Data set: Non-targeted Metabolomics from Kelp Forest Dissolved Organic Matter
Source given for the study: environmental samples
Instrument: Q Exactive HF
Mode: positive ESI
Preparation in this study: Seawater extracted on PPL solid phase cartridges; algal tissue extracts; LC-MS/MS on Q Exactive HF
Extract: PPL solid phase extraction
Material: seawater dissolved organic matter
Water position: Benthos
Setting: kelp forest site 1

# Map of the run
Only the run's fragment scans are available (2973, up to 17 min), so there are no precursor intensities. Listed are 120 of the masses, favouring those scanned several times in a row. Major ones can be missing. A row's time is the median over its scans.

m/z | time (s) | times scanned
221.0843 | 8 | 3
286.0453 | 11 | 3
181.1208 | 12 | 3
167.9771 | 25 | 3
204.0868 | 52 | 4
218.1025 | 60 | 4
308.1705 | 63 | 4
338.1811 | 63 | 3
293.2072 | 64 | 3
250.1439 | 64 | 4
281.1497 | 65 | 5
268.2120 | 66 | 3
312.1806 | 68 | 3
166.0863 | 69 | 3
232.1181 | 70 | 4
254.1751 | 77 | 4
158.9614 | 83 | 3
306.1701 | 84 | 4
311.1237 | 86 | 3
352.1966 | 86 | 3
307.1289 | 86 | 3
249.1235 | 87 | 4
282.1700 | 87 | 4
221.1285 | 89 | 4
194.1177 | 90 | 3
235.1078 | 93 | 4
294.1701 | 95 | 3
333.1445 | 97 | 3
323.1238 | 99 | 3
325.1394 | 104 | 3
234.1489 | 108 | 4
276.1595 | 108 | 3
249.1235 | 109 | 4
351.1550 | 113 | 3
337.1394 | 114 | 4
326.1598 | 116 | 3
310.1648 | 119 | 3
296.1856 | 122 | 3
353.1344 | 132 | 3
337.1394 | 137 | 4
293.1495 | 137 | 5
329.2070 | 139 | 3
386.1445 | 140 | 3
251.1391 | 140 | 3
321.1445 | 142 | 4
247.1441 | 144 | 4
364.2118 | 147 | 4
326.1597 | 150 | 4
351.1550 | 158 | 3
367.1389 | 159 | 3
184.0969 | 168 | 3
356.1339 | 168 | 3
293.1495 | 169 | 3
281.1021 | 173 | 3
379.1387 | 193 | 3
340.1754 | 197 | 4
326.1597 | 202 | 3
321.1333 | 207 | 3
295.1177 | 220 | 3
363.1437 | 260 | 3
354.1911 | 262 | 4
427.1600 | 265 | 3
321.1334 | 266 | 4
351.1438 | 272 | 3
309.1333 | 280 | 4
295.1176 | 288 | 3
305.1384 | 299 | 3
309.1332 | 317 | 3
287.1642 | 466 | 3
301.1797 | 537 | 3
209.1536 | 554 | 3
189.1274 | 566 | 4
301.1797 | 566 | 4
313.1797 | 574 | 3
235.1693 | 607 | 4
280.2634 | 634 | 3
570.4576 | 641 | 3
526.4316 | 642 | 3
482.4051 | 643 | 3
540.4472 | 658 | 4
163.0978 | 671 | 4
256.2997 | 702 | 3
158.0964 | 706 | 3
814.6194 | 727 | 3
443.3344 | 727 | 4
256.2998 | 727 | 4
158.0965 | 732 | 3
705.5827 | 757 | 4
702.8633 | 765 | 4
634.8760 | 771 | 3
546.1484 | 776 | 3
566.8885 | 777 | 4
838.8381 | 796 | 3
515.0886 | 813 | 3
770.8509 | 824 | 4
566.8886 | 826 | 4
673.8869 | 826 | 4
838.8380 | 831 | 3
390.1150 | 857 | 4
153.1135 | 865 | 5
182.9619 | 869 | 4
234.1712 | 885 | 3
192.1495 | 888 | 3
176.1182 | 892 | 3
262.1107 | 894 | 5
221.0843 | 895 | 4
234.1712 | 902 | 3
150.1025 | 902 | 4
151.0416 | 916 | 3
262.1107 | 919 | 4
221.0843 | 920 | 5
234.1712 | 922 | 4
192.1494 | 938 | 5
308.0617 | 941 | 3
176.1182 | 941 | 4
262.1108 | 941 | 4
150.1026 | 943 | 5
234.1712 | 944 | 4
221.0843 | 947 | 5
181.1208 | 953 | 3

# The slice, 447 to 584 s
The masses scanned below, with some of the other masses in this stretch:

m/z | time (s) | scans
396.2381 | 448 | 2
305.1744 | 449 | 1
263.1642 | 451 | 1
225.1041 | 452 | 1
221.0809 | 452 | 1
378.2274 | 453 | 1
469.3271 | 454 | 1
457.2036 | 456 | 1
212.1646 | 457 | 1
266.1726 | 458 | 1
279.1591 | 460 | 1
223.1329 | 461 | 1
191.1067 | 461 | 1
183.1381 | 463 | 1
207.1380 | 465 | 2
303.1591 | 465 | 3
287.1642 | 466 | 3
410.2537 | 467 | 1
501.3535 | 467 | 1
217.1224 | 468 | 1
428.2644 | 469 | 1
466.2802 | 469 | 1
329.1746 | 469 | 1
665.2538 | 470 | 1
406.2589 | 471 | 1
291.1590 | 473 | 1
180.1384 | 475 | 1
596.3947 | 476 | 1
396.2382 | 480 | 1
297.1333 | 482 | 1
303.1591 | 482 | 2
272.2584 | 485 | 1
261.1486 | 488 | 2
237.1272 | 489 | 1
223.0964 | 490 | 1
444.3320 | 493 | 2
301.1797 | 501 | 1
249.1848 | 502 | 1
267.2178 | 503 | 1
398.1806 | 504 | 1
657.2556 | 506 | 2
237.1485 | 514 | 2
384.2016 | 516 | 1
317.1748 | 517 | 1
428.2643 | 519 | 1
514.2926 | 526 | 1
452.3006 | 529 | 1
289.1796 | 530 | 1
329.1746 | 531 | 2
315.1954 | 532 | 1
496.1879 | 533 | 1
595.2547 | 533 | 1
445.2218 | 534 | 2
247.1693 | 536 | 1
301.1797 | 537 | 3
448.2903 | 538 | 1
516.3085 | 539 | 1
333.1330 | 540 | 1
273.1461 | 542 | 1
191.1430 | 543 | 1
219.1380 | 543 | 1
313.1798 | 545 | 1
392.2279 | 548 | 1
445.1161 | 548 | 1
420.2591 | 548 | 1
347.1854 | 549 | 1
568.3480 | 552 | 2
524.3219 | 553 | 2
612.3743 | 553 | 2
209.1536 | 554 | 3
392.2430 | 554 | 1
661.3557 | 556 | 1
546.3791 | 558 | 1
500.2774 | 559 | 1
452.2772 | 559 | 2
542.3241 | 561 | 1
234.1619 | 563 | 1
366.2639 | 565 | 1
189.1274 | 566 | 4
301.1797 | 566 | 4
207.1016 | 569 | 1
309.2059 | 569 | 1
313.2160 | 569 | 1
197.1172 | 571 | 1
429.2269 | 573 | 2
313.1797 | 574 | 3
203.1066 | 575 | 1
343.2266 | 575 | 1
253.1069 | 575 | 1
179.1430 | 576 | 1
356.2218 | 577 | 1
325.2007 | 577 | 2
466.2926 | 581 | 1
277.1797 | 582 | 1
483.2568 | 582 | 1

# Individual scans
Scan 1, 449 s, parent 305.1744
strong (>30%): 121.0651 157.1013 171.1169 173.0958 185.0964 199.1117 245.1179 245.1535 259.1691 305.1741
Composition C18H25O4+; not identified further.
Assigned peaks: 305.1741 C18H25O4+ (precursor); 259.1691 C17H23O2+ (CH2O2 lost); 245.1535 C16H21O2+ (C2H4O2 lost); 245.1179 C15H17O3+ (C3H8O lost); 199.1117 C14H15O+; 185.0964 C13H13O+; 173.0958 C12H13O+; 171.1169 C13H15+; 157.1013 C12H13+; 121.0651 C8H9O+

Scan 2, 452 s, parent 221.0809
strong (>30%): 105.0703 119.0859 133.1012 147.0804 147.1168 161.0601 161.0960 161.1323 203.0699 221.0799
Precursor loses H2O to 203.0699, C2H4O2 to 161.0601, C2H2O3 to 147.0804. By mass alone: 147.0804 C10H11O+, 133.1012 C10H13+, 119.0859 C9H11+, 105.0703 C8H9+.

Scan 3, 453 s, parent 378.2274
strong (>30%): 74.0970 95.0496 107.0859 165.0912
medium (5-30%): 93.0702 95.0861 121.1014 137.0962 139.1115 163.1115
Composition C21H32NO5+; not identified further.
Assigned peaks: 165.0912 C10H13O2+; 163.1115 C11H15O+; 139.1115 C9H15O+; 137.0962 C9H13O+; 121.1014 C9H13+; 107.0859 C8H11+; 95.0861 C7H11+; 95.0496 C6H7O+; 93.0702 C7H9+; 74.0970 C4H12N+

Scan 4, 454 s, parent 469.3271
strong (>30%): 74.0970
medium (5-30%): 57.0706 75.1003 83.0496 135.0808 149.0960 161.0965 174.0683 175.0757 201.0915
Tentative formulas, best first: C25H45N2O6+, score 0.58. Assuming C25H45N2O6+: assigned ions: 201.0915 C13H13O2+, 175.0757 C11H11O2+, 161.0965 C11H13O+, 149.0960 C10H13O+, 135.0808 C9H11O+, 83.0496 C5H7O+, 74.0970 C4H12N+, 57.0706 C4H9+.

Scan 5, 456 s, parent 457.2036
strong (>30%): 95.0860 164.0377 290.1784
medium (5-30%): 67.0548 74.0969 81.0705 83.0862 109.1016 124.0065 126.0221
By mass alone: 109.1016 C8H13+, 95.0860 C7H11+, 83.0862 C6H11+, 81.0705 C6H9+, 74.0969 C4H12N+, 67.0548 C5H7+.

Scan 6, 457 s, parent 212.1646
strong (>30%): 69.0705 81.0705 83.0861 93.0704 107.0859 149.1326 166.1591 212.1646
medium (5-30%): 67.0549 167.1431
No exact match. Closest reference: Dodecanedioic acid, O=C(O)CCCCCCCCCCC(=O)O ([M+H-H2O]+ 213.1485), shifted by -0.9840 (+HN -O). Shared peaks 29, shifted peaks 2. Ion formula C12H22NO2+. Reads as O replaced by NH (such as acid to amide). The link is tentative.
Assigned peaks: 212.1646 C12H22NO2+ (precursor); 167.1431 C11H19O+ (CH3NO lost); 166.1591 C11H20N+ (CH2O2 lost); 149.1326 C11H17+ (CH5NO2 lost); 107.0859 C8H11+; 93.0704 C7H9+; 83.0861 C6H11+; 81.0705 C6H9+; 69.0705 C5H9+; 67.0549 C5H7+

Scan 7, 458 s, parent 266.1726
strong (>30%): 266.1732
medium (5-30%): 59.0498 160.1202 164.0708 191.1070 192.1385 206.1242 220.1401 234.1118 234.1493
Composition C13H25NNaO3+; not identified further. This ion alone may not settle the call.

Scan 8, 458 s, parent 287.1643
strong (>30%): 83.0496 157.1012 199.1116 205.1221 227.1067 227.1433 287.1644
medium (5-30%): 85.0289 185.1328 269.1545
Composition C18H23O3+; not identified further.
Assigned peaks: 287.1644 C18H23O3+ (precursor); 269.1545 C18H21O2+ (H2O lost); 227.1433 C16H19O+ (C2H4O2 lost); 227.1067 C15H15O2+ (C3H8O lost); 205.1221 C13H17O2+ (C5H6O lost); 199.1116 C14H15O+ (C4H8O2 lost); 185.1328 C14H17+; 157.1012 C12H13+; 85.0289 C4H5O2+; 83.0496 C5H7O+

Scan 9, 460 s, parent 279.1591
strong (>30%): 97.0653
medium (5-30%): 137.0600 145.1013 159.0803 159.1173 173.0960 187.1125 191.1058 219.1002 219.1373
Composition C16H23O4+; not identified further.
Assigned peaks: 187.1125 C13H15O+ (C3H8O3 lost); 173.0960 C12H13O+; 159.1173 C12H15+; 159.0803 C11H11O+; 145.1013 C11H13+; 137.0600 C8H9O2+; 97.0653 C6H9O+

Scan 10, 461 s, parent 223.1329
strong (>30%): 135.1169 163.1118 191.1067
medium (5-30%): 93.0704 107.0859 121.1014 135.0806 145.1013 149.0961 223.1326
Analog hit: 2-Methyl-3-methoxy-4-phenylbutyric acid | COC(Cc1ccccc1)C(C)C(=O)O | [M+H]+ | delta +14.0157 | +CH2. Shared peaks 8, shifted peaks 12. That gives C13H18O3 ([M+H]+). The link is tentative.
Assigned peaks: 223.1326 C13H19O3+ (precursor); 191.1067 C12H15O2+ (CH4O lost); 163.1118 C11H15O+ (C2H4O2 lost); 149.0961 C10H13O+ (C3H6O2 lost); 145.1013 C11H13+ (C2H6O3 lost); 135.1169 C10H15+ (C3H4O3 lost); 121.1014 C9H13+; 107.0859 C8H11+; 93.0704 C7H9+

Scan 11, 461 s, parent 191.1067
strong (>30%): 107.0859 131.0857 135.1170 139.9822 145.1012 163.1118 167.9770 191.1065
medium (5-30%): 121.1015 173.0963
Composition C12H15O2+; not identified further.
Assigned peaks: 191.1065 C12H15O2+ (precursor); 173.0963 C12H13O+ (H2O lost); 163.1118 C11H15O+ (CO lost); 145.1012 C11H13+ (CH2O2 lost); 135.1170 C10H15+ (C2O2 lost); 131.0857 C10H11+ (C2H4O2 lost); 121.1015 C9H13+ (C3H2O2 lost); 107.0859 C8H11+ (C4H4O2 lost)

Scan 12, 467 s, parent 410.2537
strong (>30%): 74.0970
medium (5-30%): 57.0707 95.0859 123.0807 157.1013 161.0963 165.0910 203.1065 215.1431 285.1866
Composition C22H36NO6+; not identified further.
Assigned peaks: 285.1866 C19H25O2+; 215.1431 C15H19O+; 203.1065 C13H15O2+; 165.0910 C10H13O2+; 161.0963 C11H13O+; 157.1013 C12H13+; 123.0807 C8H11O+; 95.0859 C7H11+; 74.0970 C4H12N+; 57.0707 C4H9+

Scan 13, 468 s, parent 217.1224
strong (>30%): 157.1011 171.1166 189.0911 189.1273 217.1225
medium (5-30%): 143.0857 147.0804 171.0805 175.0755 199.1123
Composition C14H17O2+; not identified further.
Assigned peaks: 217.1225 C14H17O2+ (precursor); 199.1123 C14H15O+ (H2O lost); 189.1273 C13H17O+ (CO lost); 189.0911 C12H13O2+ (C2H4 lost); 175.0755 C11H11O2+ (C3H6 lost); 171.1166 C13H15+ (CH2O2 lost); 171.0805 C12H11O+ (C2H6O lost); 157.1011 C12H13+ (C2H4O2 lost); 147.0804 C10H11O+ (C4H6O lost); 143.0857 C11H11+ (C3H6O2 lost)

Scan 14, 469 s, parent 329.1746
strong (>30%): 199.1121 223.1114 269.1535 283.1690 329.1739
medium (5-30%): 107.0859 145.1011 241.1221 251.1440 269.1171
Composition C20H25O4+; not identified further.
Assigned peaks: 329.1739 C20H25O4+ (precursor); 269.1535 C18H21O2+ (C2H4O2 lost); 269.1171 C17H17O3+ (C3H8O lost); 251.1440 C18H19O+ (C2H6O3 lost); 241.1221 C16H17O2+ (C4H8O2 lost); 223.1114 C16H15O+; 199.1121 C14H15O+; 145.1011 C11H13+; 107.0859 C8H11+

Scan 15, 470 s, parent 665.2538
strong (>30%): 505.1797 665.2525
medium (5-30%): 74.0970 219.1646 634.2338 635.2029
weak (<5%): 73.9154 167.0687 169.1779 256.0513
By mass alone: 74.0970 C4H12N+.

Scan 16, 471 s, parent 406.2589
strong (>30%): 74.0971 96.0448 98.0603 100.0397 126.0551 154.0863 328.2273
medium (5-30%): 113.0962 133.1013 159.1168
Composition C23H36NO5+; not identified further.
Assigned peaks: 328.2273 C21H30NO2+ (C2H6O3 lost); 159.1168 C12H15+; 154.0863 C8H12NO2+; 133.1013 C10H13+; 126.0551 C6H8NO2+; 113.0962 C7H13O+; 100.0397 C4H6NO2+; 98.0603 C5H8NO+; 96.0448 C5H6NO+; 74.0971 C4H12N+

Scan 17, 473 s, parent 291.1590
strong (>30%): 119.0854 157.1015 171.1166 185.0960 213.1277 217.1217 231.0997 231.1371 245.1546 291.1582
Composition C17H23O4+; not identified further.
Assigned peaks: 291.1582 C17H23O4+ (precursor); 245.1546 C16H21O2+ (CH2O2 lost); 213.1277 C15H17O+ (C2H6O3 lost); 185.0960 C13H13O+; 171.1166 C13H15+; 157.1015 C12H13+; 119.0854 C9H11+

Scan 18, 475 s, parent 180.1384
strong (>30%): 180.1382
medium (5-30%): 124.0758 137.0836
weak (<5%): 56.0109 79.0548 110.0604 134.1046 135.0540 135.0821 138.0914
Composition C11H18NO+; not identified further.
Assigned peaks: 180.1382 C11H18NO+ (precursor); 138.0914 C8H12NO+ (C3H6 lost); 137.0836 C8H11NO+•; 124.0758 C7H10NO+ (C4H8 lost); 110.0604 C6H8NO+ (C5H10 lost)

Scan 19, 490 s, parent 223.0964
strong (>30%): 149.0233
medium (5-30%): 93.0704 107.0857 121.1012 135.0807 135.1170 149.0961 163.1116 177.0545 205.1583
Tentatively Diethyl phthalate, CCOC(=O)c1ccccc1C(=O)OCC or a related isomer (C12H14O4, [M+H]+).
Ranked candidates for C12H14O4 [M+H]+: Diethyl phthalate, CCOC(=O)c1ccccc1C(=O)OCC (0.46); other (0.54)
Assigned peaks: 177.0545 C10H9O3+ (C2H6O lost); 149.0961 C10H13O+ (C2H2O3 lost); 149.0233 C8H5O3+ (C4H10O lost); 135.1170 C10H15+ (C2O4 lost); 135.0807 C9H11O+ (C3H4O3 lost); 121.1012 C9H13+; 107.0857 C8H11+; 93.0704 C7H9+

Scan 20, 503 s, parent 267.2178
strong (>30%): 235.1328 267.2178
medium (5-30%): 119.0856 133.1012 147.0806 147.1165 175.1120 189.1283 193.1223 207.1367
No annotation.

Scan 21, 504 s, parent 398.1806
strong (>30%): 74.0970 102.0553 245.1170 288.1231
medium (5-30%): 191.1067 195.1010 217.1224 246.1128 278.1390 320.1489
Best ion formula, uncertain: C19H28NO8+.
Assigned peaks: 288.1231 C16H18NO4+; 278.1390 C15H20NO4+; 246.1128 C14H16NO3+; 245.1170 C15H17O3+; 217.1224 C14H17O2+; 191.1067 C12H15O2+; 102.0553 C4H8NO2+; 74.0970 C4H12N+

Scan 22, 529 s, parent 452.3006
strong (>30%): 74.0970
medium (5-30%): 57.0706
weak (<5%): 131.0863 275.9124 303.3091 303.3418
Tentative formulas, best first: C25H42NO6+, score 0.51. Assuming C25H42NO6+: fragment formulas: 74.0970 C4H12N+, 57.0706 C4H9+.

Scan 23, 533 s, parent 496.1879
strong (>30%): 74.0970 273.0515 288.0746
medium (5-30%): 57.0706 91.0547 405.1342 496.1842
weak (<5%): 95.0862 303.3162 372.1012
By mass alone: 91.0547 C7H7+, 74.0970 C4H12N+. Tentative formulas, best first: C24H31N3NaO5S+, score 0.18.

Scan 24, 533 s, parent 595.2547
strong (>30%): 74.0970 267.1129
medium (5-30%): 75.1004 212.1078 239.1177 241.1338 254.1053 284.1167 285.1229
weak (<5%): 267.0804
By mass alone: 74.0970 C4H12N+.

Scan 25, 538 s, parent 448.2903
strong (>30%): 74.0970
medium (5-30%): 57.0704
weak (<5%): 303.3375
By mass alone: 74.0970 C4H12N+, 57.0704 C4H9+. Tentative formulas, best first: C22H42NO8+, score 0.77.

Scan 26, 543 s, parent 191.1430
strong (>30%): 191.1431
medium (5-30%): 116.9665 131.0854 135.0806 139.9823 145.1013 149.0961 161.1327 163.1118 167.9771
Composition C13H19O+; not identified further.
Assigned peaks: 191.1431 C13H19O+ (precursor); 163.1118 C11H15O+ (C2H4 lost); 161.1327 C12H17+ (CH2O lost); 149.0961 C10H13O+ (C3H6 lost); 145.1013 C11H13+ (C2H6O lost); 135.0806 C9H11O+ (C4H8 lost); 131.0854 C10H11+ (C3H8O lost)

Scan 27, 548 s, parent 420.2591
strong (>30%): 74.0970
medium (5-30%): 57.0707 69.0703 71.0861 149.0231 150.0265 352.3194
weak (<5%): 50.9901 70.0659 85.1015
Best ion formula, uncertain: C20H38NO8+. This spectrum alone may not be enough to confirm it.
Assigned peaks: 149.0231 C8H5O3+; 85.1015 C6H13+; 71.0861 C5H11+; 69.0703 C5H9+; 57.0707 C4H9+

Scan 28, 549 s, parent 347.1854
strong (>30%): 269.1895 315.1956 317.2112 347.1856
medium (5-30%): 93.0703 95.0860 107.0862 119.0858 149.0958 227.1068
Composition C20H27O5+; not identified further.
Assigned peaks: 347.1856 C20H27O5+ (precursor); 227.1068 C15H15O2+; 149.0958 C10H13O+; 119.0858 C9H11+; 107.0862 C8H11+; 95.0860 C7H11+; 93.0703 C7H9+

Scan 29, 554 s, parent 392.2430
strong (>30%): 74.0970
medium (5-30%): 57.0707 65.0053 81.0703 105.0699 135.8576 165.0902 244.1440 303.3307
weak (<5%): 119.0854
Best ion formula, uncertain: C22H34NO5+.
Assigned peaks: 119.0854 C9H11+; 105.0699 C8H9+; 81.0703 C6H9+; 74.0970 C4H12N+; 57.0707 C4H9+

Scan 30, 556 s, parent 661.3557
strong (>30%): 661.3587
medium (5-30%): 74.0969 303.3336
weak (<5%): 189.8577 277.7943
Composition C34H54NaO11+; not identified further. This ion alone may not settle the call.

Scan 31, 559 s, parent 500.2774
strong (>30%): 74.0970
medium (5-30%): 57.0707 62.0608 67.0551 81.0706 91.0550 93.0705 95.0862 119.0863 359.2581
Tentatively the lipid LPE 20:5 (C25H42NO7P, [M+H]+).
Assigned peaks: 359.2581 C23H35O3+; 119.0863 C9H11+; 95.0862 C7H11+; 93.0705 C7H9+; 91.0550 C7H7+; 81.0706 C6H9+; 74.0970 C4H12N+; 67.0551 C5H7+; 62.0608 C2H8NO+; 57.0707 C4H9+

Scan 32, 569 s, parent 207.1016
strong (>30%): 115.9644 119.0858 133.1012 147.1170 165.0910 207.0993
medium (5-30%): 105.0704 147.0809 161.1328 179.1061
Precursor loses CO to 179.1061, C2H2O to 165.0910, C2H4O2 to 147.0809, C2H2O3 to 133.1012. By mass alone: 147.1170 C11H15+, 133.1012 C10H13+, 119.0858 C9H11+, 105.0704 C8H9+.

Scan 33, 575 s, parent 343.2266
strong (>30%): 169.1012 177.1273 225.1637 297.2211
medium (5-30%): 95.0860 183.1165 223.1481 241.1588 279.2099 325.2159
Composition C22H31O3+; not identified further.
Assigned peaks: 241.1588 C17H21O+; 225.1637 C17H21+; 223.1481 C17H19+; 183.1165 C14H15+; 177.1273 C12H17O+; 169.1012 C13H13+; 95.0860 C7H11+

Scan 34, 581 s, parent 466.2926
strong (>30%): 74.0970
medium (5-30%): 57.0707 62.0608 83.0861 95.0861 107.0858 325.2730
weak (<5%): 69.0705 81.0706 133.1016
Tentatively the lipid LPE 17:1 (C22H44NO7P, [M+H]+).
Assigned peaks: 107.0858 C8H11+; 95.0861 C7H11+; 83.0861 C6H11+; 81.0706 C6H9+; 74.0970 C4H12N+; 69.0705 C5H9+; 62.0608 C2H8NO+; 57.0707 C4H9+

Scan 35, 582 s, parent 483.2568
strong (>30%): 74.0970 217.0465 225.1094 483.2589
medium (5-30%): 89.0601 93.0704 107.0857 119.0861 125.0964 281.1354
Ion C23H40NaO9+, likely [M+Na]+ of C23H40O9; structure open. A better scan would help confirm this.
Assigned peaks: 483.2589 C23H40NaO9+ (precursor); 225.1094 C10H18NaO4+; 125.0964 C8H13O+; 119.0861 C9H11+; 107.0857 C8H11+; 93.0704 C7H9+; 89.0601 C4H9O2+

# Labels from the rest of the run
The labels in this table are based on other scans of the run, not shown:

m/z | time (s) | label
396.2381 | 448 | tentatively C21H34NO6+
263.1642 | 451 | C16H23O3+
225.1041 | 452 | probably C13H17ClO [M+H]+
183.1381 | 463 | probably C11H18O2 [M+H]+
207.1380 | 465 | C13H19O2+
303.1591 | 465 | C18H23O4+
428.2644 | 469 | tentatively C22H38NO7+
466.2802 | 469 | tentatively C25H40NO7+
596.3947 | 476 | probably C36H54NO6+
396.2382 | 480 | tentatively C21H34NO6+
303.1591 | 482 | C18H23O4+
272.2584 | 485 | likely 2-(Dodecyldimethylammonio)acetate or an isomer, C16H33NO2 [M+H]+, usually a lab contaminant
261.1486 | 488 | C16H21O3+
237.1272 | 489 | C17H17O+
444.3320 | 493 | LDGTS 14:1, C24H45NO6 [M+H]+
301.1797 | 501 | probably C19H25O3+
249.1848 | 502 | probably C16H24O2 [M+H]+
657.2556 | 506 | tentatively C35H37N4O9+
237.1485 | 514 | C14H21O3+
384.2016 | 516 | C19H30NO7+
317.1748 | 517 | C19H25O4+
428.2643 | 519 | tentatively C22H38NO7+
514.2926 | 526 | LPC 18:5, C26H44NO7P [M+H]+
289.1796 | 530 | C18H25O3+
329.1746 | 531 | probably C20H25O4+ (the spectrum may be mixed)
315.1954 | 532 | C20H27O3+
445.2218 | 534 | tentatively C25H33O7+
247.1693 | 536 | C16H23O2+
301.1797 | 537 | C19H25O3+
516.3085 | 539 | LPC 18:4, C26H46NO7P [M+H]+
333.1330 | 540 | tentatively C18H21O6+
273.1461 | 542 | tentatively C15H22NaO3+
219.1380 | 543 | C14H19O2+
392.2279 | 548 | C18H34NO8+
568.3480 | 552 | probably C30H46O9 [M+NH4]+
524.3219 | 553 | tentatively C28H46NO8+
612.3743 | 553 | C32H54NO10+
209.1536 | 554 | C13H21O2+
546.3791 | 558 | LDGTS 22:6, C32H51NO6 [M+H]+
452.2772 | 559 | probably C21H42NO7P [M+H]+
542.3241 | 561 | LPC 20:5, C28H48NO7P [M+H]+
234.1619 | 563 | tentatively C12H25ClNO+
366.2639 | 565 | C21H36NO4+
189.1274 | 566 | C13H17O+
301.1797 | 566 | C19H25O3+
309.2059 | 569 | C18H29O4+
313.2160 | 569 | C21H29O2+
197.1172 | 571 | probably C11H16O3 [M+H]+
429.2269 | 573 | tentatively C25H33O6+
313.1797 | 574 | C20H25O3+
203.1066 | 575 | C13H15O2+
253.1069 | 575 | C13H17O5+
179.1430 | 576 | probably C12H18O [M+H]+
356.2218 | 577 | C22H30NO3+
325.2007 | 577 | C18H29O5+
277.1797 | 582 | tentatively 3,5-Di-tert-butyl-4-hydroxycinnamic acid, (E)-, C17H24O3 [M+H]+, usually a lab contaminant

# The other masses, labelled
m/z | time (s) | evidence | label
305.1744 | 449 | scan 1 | C18H25O4+
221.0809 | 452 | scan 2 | unlabelled
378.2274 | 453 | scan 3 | C21H32NO5+
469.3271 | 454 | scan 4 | unlabelled
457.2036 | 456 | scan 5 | unlabelled
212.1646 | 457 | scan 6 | C12H22NO2+
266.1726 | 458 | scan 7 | probably C13H25NNaO3+
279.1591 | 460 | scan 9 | C16H23O4+
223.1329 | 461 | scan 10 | probably C13H18O3 [M+H]+
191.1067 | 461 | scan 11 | C12H15O2+
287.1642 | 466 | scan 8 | C18H23O3+
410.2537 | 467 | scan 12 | C22H36NO6+
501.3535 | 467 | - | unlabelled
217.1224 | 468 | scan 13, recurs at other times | C14H17O2+ (perhaps background, or a peak's tail)
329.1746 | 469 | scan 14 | C20H25O4+
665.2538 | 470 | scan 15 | unlabelled
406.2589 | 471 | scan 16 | C23H36NO5+
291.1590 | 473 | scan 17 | C17H23O4+
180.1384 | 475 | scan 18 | C11H18NO+
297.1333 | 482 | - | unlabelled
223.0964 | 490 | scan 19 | tentatively Diethyl phthalate or an isomer, C12H14O4 [M+H]+, usually a lab contaminant
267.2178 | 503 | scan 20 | unlabelled
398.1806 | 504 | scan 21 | tentatively C19H28NO8+
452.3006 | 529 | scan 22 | unlabelled
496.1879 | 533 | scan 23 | unlabelled
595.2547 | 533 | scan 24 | unlabelled
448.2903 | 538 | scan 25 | unlabelled
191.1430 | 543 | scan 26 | C13H19O+
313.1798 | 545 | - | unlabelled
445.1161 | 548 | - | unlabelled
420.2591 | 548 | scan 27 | tentatively C20H38NO8+
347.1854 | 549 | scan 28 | C20H27O5+
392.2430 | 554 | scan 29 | tentatively C22H34NO5+
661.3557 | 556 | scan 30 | probably C34H54NaO11+
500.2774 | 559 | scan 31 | tentatively LPE 20:5, C25H42NO7P [M+H]+
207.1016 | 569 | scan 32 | unlabelled
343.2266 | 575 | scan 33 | C22H31O3+
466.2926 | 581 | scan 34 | tentatively LPE 17:1, C22H44NO7P [M+H]+, often an added standard
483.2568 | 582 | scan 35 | probably C23H40O9 [M+Na]+